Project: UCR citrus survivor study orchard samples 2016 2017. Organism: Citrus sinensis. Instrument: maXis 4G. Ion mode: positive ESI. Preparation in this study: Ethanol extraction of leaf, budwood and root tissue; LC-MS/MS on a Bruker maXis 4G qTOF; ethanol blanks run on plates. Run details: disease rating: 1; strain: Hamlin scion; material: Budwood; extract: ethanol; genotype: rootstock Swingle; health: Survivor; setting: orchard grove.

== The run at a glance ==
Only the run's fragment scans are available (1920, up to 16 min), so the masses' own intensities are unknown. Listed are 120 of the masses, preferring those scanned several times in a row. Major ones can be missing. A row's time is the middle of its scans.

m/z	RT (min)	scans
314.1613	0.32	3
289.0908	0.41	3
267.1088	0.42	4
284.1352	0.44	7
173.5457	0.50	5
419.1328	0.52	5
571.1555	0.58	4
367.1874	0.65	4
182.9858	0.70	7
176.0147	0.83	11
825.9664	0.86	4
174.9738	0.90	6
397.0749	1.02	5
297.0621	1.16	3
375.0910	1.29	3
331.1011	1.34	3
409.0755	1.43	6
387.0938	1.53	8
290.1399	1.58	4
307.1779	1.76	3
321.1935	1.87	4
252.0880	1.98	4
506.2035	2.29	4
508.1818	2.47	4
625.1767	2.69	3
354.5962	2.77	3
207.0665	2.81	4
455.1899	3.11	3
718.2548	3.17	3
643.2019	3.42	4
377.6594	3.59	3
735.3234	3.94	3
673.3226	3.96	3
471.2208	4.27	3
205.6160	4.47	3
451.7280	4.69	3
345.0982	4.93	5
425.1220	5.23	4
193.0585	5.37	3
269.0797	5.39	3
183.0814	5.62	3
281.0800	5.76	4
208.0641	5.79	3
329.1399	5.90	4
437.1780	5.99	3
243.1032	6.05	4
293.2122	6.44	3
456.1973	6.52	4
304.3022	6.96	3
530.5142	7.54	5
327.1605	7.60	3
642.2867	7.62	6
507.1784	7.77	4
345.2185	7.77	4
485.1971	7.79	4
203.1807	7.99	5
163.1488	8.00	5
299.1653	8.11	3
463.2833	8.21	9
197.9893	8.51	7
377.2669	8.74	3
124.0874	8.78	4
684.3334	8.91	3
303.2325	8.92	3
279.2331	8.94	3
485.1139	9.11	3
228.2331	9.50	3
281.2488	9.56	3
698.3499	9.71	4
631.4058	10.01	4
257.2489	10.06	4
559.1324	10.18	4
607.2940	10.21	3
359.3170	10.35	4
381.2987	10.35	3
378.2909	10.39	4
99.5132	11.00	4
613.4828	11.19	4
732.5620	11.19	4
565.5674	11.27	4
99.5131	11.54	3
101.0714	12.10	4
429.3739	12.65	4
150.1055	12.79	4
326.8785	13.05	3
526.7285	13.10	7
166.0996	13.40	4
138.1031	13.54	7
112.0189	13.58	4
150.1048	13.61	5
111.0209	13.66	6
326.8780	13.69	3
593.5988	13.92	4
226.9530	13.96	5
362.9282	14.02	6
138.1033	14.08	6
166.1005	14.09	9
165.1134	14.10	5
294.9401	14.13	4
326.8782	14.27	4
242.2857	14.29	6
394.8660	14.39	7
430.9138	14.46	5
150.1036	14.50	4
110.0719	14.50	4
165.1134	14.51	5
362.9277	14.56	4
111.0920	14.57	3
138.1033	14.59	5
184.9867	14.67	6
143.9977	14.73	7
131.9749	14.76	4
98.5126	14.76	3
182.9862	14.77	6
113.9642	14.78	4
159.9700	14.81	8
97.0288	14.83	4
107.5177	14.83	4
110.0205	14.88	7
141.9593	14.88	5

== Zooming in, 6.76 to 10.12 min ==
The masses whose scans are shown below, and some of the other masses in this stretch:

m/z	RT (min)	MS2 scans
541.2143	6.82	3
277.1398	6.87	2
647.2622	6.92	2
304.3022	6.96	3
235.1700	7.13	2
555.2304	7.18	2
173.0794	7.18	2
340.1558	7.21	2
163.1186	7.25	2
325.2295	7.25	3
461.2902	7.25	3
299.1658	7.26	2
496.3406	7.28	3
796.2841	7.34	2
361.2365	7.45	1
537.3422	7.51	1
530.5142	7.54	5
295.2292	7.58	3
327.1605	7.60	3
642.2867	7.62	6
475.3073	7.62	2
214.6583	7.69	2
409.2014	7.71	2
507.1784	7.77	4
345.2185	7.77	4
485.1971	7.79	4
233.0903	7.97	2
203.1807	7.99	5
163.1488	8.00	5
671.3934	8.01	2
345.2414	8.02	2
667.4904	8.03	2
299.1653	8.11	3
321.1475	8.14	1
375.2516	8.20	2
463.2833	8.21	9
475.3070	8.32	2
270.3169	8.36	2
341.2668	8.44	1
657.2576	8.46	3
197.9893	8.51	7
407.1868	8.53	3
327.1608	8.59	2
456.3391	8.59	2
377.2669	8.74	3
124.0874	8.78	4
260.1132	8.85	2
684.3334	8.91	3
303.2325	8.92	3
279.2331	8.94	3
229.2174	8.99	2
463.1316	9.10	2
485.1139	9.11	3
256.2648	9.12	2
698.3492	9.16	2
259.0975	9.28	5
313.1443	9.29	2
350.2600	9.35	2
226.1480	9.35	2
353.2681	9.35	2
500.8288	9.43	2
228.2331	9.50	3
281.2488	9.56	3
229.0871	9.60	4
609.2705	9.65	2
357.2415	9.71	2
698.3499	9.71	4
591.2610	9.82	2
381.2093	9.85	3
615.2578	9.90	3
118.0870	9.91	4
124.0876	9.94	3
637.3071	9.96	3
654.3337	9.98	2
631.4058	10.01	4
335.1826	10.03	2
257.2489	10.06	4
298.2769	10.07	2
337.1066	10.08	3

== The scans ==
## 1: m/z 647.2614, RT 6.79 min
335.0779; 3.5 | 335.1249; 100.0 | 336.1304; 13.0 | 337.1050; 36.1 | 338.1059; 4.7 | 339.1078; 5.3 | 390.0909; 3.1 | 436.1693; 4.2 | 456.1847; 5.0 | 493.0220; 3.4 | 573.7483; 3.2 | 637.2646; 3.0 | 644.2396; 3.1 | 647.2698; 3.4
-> Ion formula probably C38H40NaO8+. A better scan would help confirm this. Confidence 0.90.
Fragment ions: m/z 335.1249 C19H20NaO4+; m/z 647.2698 C38H40NaO8+ precursor

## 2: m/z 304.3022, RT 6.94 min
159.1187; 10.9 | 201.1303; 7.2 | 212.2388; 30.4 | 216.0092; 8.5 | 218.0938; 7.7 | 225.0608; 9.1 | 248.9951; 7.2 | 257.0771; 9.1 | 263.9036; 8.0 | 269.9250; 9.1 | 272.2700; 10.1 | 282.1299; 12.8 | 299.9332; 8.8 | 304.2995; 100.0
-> [M]+ of C21H38N; a weak lead is Benzododecinium, CCCCCCCCCCCC[N+](C)(C)Cc1ccccc1 or something close to it.

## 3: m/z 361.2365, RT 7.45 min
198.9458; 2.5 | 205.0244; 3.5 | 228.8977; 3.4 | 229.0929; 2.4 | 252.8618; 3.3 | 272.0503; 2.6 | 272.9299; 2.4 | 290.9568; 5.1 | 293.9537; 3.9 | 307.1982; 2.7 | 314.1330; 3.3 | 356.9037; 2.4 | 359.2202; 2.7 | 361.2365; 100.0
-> Ion formula probably C20H34NaO4+. Another ion of the same compound would help confirm this.

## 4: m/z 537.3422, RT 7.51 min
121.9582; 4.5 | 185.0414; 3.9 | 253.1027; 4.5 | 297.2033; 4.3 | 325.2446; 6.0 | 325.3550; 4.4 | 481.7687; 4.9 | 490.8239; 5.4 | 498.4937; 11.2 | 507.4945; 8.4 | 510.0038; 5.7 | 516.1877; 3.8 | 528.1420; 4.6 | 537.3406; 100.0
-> Ion formula probably C28H50NaO8+. Another ion of the same compound would help confirm this.

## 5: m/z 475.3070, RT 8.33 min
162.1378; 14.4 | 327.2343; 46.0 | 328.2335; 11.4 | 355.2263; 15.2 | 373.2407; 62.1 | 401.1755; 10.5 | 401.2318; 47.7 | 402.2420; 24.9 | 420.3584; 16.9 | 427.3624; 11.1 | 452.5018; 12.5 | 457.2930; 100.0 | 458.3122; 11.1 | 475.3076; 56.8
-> Ion formula probably C28H43O6+. Confidence 0.60.
Fragment ions: m/z 327.2343 C22H31O2+; m/z 355.2263 C23H31O3+; m/z 373.2407 C23H33O4+; m/z 401.2318 C24H33O5+ (C4H10O lost); m/z 457.2930 C28H41O5+ (H2O lost); m/z 475.3076 C28H43O6+ precursor

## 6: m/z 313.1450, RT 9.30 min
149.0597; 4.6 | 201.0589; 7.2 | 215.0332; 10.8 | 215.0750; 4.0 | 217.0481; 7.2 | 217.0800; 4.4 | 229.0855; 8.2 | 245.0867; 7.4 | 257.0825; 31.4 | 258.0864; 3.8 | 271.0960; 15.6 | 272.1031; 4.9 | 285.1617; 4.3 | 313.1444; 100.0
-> C19H21O4+; most likely C19H20O4 as [M+H]+. No structure assigned. Confidence 0.82.
Fragment ions: m/z 149.0597 C9H9O2+; m/z 215.0332 C12H7O4+ (C7H14 lost); m/z 229.0855 C14H13O3+ (C5H8O lost); m/z 257.0825 C15H13O4+ (C4H8 lost); m/z 271.0960 C16H15O4+ (C3H6 lost); m/z 313.1444 C19H21O4+ precursor
Chance of each structure for C19H20O4 [M+H]+: C=CC(C)(C)c1c2c(c(O)c3ccc(=O)oc13)C=CC(C)(C)O2: 0.12; other: 0.88

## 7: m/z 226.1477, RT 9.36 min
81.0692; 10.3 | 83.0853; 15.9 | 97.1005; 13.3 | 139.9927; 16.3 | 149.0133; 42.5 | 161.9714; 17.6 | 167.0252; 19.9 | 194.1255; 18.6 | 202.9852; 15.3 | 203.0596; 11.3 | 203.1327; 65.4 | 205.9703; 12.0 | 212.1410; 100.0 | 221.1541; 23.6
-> No confident formula. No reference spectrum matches.

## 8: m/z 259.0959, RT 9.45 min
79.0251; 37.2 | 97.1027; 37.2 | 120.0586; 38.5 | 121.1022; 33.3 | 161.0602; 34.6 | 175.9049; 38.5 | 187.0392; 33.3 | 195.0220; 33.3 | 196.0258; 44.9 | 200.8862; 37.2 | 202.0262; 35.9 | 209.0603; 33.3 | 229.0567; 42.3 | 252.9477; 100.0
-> Small ions: 121.1022 C9H13+, 97.1027 C7H13+. No confident formula. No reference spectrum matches.

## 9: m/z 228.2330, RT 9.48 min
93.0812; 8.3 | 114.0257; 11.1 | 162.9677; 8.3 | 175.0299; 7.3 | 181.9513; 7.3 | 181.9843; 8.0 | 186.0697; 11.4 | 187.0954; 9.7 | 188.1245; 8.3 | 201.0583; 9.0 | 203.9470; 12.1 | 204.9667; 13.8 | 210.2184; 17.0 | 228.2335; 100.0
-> Ion formula probably C14H30NO+. A better scan would help confirm this.

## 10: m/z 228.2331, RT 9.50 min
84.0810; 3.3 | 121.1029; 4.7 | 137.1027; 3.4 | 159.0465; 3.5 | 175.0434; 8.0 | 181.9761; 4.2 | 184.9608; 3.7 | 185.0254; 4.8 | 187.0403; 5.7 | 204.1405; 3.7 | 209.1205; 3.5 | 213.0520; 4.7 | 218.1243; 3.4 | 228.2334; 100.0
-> Ion formula probably C14H30NO+. A better scan would help confirm this.

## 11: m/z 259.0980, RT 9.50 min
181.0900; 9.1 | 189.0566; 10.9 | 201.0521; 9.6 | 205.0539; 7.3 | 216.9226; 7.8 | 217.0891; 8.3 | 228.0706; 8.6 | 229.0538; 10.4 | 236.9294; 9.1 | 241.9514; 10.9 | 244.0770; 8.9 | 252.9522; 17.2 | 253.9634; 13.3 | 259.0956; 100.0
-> Ion formula probably C15H15O4+.

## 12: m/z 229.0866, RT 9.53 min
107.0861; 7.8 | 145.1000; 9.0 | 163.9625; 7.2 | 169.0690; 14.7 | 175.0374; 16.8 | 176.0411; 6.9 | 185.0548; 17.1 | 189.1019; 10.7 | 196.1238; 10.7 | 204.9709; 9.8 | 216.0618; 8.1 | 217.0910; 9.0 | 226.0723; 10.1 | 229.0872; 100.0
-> Ion formula probably C14H13O3+.

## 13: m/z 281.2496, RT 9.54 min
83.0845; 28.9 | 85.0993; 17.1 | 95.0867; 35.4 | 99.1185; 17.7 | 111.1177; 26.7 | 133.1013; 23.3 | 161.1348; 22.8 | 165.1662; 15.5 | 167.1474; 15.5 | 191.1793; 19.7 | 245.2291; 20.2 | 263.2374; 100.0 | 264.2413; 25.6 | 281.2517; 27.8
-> A weak lead: FA 18:2, C18H32O2, [M+H]+. Confidence 0.59.
Fragment ions: m/z 83.0845 C6H11+; m/z 95.0867 C7H11+; m/z 99.1185 C7H15+; m/z 111.1177 C8H15+; m/z 133.1013 C10H13+; m/z 191.1793 C14H23+ (C4H10O2 lost); m/z 245.2291 C18H29+ (2 H2O lost); m/z 263.2374 C18H31O+ (H2O lost); m/z 281.2517 C18H33O2+ precursor

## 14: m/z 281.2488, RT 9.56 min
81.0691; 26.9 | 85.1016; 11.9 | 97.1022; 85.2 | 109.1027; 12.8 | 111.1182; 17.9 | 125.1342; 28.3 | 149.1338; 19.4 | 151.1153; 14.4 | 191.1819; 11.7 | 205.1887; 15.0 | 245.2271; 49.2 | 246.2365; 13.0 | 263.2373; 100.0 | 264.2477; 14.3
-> Ion formula probably C18H33O2+. A better scan would help confirm this. Confidence 0.87.
Fragment ions: m/z 81.0691 C6H9+; m/z 85.1016 C6H13+; m/z 97.1022 C7H13+; m/z 109.1027 C8H13+; m/z 111.1182 C8H15+; m/z 125.1342 C9H17+; m/z 149.1338 C11H17+; m/z 191.1819 C14H23+ (C4H10O2 lost); m/z 245.2271 C18H29+ (2 H2O lost); m/z 263.2373 C18H31O+ (H2O lost)

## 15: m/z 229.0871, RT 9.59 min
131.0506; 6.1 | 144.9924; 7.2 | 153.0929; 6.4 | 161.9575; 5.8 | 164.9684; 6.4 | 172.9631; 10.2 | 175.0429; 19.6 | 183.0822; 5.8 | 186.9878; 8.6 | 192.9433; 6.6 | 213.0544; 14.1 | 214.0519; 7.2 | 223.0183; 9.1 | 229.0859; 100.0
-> Ion formula C14H13O3+; adduct and structure open. A better scan would help confirm this.

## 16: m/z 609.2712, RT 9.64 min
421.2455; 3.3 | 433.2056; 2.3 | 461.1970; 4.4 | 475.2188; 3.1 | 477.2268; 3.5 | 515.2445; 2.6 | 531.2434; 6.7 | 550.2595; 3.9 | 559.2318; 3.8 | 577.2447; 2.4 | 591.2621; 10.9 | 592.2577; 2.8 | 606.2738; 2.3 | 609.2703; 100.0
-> Ion formula probably C35H37N4O6+. A better scan would help confirm this. Confidence 0.71.
Fragment ions: m/z 475.2188 C30H27N4O2+; m/z 531.2434 C33H31N4O3+ (C2H6O3 lost); m/z 559.2318 C34H31N4O4+; m/z 577.2447 C34H33N4O5+ (CH4O lost); m/z 591.2621 C35H35N4O5+ (H2O lost); m/z 609.2703 C35H37N4O6+ precursor

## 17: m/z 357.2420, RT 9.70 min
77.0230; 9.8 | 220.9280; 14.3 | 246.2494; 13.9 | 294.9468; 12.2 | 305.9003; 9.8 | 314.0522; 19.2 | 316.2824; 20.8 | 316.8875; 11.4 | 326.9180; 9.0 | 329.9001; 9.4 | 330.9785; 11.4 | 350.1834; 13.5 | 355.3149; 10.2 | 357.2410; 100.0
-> Ion formula C21H34NaO3+; adduct and structure open. Another ion of the same compound would help confirm this. Much of the strong signal is not assigned to this ion.

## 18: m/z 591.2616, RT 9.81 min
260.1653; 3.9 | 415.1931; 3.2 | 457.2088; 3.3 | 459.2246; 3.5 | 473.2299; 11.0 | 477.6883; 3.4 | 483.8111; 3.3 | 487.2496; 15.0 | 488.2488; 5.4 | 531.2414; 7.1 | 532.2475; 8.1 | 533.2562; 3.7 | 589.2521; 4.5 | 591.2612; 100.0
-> Losses from the precursor: C2H4O2 to 531.2414. No confident formula. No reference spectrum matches.

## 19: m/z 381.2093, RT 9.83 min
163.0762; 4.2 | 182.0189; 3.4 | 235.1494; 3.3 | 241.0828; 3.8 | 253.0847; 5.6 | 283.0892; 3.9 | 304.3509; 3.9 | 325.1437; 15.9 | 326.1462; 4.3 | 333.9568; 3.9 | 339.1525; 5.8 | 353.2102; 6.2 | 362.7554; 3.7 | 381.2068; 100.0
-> Ion formula C24H29O4+; adduct and structure open. A better scan would help confirm this.

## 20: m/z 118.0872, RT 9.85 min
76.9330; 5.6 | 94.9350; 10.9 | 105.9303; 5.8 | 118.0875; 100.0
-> Ion formula probably C5H12NO2+.

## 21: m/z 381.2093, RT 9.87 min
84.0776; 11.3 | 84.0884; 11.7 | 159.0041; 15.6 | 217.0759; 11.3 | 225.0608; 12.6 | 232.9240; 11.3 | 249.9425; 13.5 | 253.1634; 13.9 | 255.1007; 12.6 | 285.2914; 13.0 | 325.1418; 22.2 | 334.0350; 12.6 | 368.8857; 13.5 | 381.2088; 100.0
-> Ion formula probably C24H29O4+. A better scan would help confirm this. Much of the strong signal is not assigned to this ion.

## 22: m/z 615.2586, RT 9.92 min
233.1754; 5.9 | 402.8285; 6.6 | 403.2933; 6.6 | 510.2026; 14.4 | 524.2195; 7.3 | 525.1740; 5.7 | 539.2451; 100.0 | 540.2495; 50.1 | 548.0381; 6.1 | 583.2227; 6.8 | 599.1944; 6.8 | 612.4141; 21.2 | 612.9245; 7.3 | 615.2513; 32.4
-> Ion formula probably C34H40NaO9+. A better scan would help confirm this. Confidence 0.81.
Fragment ions: m/z 233.1754 C12H25O4+

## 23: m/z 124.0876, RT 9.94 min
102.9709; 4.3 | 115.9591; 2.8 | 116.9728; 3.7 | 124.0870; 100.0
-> Ion formula probably C6H10N3+.

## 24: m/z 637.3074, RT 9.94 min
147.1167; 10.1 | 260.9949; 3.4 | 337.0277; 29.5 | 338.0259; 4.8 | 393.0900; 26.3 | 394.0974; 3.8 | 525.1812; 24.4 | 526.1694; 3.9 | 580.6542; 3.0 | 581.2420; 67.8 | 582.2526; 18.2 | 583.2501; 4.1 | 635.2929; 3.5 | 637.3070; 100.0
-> Ion formula probably C33H51O8P2+. Confidence 0.58.
Fragment ions: m/z 147.1167 C11H15+; m/z 393.0900 C15H23O8P2+; m/z 525.1812 C25H35O8P2+; m/z 581.2420 C29H43O8P2+ (C4H8 lost); m/z 637.3070 C33H51O8P2+ precursor
Chance of each structure for C33H50O8P2 [M+H]+: CC(C)(C)c1ccc(OP2(=O)OCC3(CO2)COP(=O)(Oc2ccc(C(C)(C)C)cc2C(C)(C)C)OC3)c(C(C)(C)C)c1: 0.47; other: 0.53

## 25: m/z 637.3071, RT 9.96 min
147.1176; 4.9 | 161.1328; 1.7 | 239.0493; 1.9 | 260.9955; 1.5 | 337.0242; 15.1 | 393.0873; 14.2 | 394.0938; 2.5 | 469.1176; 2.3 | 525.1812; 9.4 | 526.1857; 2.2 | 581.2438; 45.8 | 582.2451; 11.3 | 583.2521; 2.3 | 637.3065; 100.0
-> Ion formula probably C33H51O8P2+. Confidence 0.58.
Fragment ions: m/z 147.1176 C11H15+; m/z 393.0873 C15H23O8P2+; m/z 469.1176 C21H27O8P2+; m/z 525.1812 C25H35O8P2+; m/z 581.2438 C29H43O8P2+ (C4H8 lost)

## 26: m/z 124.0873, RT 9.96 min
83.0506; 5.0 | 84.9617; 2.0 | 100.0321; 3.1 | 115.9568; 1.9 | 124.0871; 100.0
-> Ion formula probably C6H10N3+.

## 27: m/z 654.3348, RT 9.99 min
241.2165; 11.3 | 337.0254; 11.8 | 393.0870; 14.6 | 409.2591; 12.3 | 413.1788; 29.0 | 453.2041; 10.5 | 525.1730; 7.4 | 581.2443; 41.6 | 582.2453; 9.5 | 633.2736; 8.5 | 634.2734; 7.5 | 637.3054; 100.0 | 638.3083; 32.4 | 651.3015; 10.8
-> Ion formula probably C33H54NO8P2+. The call may need more than this one scan. Confidence 0.68.
Fragment ions: m/z 241.2165 C15H29O2+; m/z 393.0870 C15H23O8P2+; m/z 581.2443 C29H43O8P2+ (C4H11N lost); m/z 637.3054 C33H51O8P2+ (NH3 lost)

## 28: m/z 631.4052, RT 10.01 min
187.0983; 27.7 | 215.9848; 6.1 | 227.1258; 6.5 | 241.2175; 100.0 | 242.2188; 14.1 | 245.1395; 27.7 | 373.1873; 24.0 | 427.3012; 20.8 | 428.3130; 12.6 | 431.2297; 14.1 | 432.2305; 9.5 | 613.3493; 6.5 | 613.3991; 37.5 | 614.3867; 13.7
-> Ion formula probably C33H59O11+. Another ion of the same compound would help confirm this. Confidence 0.68.
Fragment ions: m/z 187.0983 C9H15O4+; m/z 241.2175 C15H29O2+; m/z 245.1395 C12H21O5+; m/z 373.1873 C18H29O8+; m/z 431.2297 C21H35O9+; m/z 613.3991 C33H57O10+ (H2O lost)

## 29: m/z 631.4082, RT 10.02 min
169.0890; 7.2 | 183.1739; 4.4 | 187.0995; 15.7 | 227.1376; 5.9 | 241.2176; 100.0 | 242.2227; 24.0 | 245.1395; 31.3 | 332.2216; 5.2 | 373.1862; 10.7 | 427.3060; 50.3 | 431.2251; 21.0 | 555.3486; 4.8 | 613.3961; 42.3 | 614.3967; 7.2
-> C33H59O11+; most likely C33H58O11 as [M+H]+. No structure assigned. Another ion of the same compound would help confirm this. Confidence 0.79.
Fragment ions: m/z 183.1739 C12H23O+; m/z 241.2176 C15H29O2+; m/z 245.1395 C12H21O5+; m/z 373.1862 C18H29O8+; m/z 427.3060 C24H43O6+; m/z 613.3961 C33H57O10+ (H2O lost)

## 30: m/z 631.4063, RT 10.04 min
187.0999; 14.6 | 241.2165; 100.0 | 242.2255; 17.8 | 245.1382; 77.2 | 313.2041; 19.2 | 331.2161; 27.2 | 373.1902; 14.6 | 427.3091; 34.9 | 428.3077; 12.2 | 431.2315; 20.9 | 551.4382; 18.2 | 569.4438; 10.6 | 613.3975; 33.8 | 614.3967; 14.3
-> C33H59O11+; most likely C33H58O11 as [M+H]+. No structure assigned. Another ion of the same compound would help confirm this. Confidence 0.82.
Fragment ions: m/z 241.2165 C15H29O2+; m/z 245.1382 C12H21O5+; m/z 313.2041 C17H29O5+; m/z 331.2161 C17H31O6+; m/z 373.1902 C18H29O8+; m/z 427.3091 C24H43O6+; m/z 431.2315 C21H35O9+; m/z 613.3975 C33H57O10+ (H2O lost)

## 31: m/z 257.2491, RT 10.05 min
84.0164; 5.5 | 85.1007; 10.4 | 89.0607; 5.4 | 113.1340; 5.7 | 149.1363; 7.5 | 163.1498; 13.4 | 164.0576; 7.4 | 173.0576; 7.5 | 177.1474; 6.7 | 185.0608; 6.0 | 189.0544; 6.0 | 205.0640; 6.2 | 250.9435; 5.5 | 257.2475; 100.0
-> Ion formula probably C16H33O2+.

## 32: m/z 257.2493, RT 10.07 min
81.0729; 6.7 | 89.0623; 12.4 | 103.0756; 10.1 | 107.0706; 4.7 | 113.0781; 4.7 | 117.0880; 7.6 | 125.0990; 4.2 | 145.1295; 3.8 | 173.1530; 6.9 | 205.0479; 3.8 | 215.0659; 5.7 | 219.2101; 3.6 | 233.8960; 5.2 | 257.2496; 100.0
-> Ion formula probably C16H33O2+.

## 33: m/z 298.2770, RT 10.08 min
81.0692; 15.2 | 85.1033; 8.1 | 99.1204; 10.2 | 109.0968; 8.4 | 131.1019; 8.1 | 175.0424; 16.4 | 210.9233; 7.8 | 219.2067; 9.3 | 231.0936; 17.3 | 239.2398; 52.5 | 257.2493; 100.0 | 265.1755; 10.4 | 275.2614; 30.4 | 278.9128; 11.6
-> Ion formula probably C18H36NO2+. Confidence 0.85.
Fragment ions: m/z 81.0692 C6H9+; m/z 239.2398 C16H31O+ (C2H5NO lost); m/z 257.2493 C16H33O2+ (C2H3N lost)

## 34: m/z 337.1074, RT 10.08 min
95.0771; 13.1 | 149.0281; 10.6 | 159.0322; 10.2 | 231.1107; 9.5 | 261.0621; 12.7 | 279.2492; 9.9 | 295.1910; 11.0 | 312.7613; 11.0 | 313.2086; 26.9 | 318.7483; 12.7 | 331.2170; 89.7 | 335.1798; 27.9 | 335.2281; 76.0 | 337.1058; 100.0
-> Ion formula probably C18H18NaO5+. A better scan would help confirm this. Much of the strong signal is not assigned to this ion.

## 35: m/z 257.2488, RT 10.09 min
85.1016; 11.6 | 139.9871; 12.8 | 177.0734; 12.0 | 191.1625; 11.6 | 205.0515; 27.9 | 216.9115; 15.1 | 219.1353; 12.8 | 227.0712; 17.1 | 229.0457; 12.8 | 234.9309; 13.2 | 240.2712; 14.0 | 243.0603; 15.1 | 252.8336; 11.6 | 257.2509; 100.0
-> Ion formula probably C16H33O2+. Much of the strong signal is not assigned to this ion.

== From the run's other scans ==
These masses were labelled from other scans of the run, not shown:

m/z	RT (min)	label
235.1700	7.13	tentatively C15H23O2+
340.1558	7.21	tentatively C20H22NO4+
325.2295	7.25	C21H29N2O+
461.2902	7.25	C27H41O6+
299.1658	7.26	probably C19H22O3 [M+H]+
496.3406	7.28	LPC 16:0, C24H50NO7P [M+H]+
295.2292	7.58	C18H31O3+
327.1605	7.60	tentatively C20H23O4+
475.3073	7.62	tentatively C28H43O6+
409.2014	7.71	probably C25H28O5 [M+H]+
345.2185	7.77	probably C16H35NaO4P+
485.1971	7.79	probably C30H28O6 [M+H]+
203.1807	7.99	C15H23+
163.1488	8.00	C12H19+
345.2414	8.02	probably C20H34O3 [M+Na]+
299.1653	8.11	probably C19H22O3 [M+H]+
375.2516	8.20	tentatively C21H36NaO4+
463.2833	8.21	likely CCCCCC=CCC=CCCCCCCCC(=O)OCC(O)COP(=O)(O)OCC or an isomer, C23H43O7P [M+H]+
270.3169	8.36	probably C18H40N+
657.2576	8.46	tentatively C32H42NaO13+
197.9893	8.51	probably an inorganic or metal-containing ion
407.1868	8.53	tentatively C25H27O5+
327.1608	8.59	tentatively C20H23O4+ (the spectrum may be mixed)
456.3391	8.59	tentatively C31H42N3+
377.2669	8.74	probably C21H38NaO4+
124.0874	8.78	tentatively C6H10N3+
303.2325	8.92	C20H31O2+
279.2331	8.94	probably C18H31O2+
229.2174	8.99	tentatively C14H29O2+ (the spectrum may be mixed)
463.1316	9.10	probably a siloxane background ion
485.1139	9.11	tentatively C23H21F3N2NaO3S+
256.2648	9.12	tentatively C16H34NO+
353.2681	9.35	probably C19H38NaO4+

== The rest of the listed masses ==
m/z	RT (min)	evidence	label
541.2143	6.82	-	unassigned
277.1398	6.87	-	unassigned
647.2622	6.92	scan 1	tentatively C38H40NaO8+
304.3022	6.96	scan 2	tentatively Benzododecinium or an isomer, C21H38N [M]+, usually a lab contaminant
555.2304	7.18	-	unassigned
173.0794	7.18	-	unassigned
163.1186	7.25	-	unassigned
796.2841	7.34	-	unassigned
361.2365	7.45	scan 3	tentatively C20H34NaO4+
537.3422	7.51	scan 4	tentatively C28H50NaO8+
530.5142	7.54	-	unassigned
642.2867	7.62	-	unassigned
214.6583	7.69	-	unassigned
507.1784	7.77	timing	probably [M+Na]+ of the molecule that gives 485.1971 (C30H28O6)
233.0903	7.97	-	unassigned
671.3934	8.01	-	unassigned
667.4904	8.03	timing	probably [2M+Na]+ of the molecule that gives 345.2414 (C20H34O3)
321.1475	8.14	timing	probably [M+Na]+ of the molecule that gives 299.1653 (C19H22O3)
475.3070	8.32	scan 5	tentatively C28H43O6+
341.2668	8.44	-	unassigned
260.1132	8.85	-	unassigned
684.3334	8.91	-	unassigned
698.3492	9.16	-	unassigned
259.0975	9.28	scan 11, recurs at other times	tentatively C15H15O4+ (perhaps background, or a peak's tail)
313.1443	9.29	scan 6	probably C19H20O4 [M+H]+
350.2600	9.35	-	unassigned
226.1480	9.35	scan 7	unassigned
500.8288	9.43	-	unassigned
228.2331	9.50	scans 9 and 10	tentatively C14H30NO+
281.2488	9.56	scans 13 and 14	tentatively FA 18:2, C18H32O2 [M+H]+
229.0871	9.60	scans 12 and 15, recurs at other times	tentatively C14H13O3+ (perhaps background, or a peak's tail)
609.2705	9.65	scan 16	tentatively C35H37N4O6+
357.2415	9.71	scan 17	probably C21H34NaO3+ (the spectrum may be mixed)
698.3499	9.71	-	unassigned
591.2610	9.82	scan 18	unassigned
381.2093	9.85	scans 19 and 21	probably C24H29O4+
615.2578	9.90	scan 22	tentatively C34H40NaO9+
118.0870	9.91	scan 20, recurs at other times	tentatively C5H12NO2+ (perhaps background, or a peak's tail)
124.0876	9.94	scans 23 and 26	tentatively C6H10N3+
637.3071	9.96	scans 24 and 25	tentatively C33H51O8P2+
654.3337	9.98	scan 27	tentatively C33H54NO8P2+
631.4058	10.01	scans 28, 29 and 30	probably C33H58O11 [M+H]+
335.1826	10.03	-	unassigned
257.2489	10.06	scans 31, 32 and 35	tentatively C16H33O2+
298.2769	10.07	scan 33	tentatively C18H36NO2+
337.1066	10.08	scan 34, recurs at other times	tentatively C18H18NaO5+ (the spectrum may be mixed) (perhaps background, or a peak's tail)

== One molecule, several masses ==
- At 7.79 min, 2 masses probably come from one molecule, C30H28O6: 485.1971 [M+H]+ and 507.1784 [M+Na]+.
- At 8.02 min, 2 masses probably come from one molecule, C20H34O3: 345.2414 [M+Na]+ and 667.4904 [2M+Na]+.
- At 8.11 min, 2 masses probably come from one molecule, C19H22O3: 299.1653 [M+H]+ and 321.1475 [M+Na]+.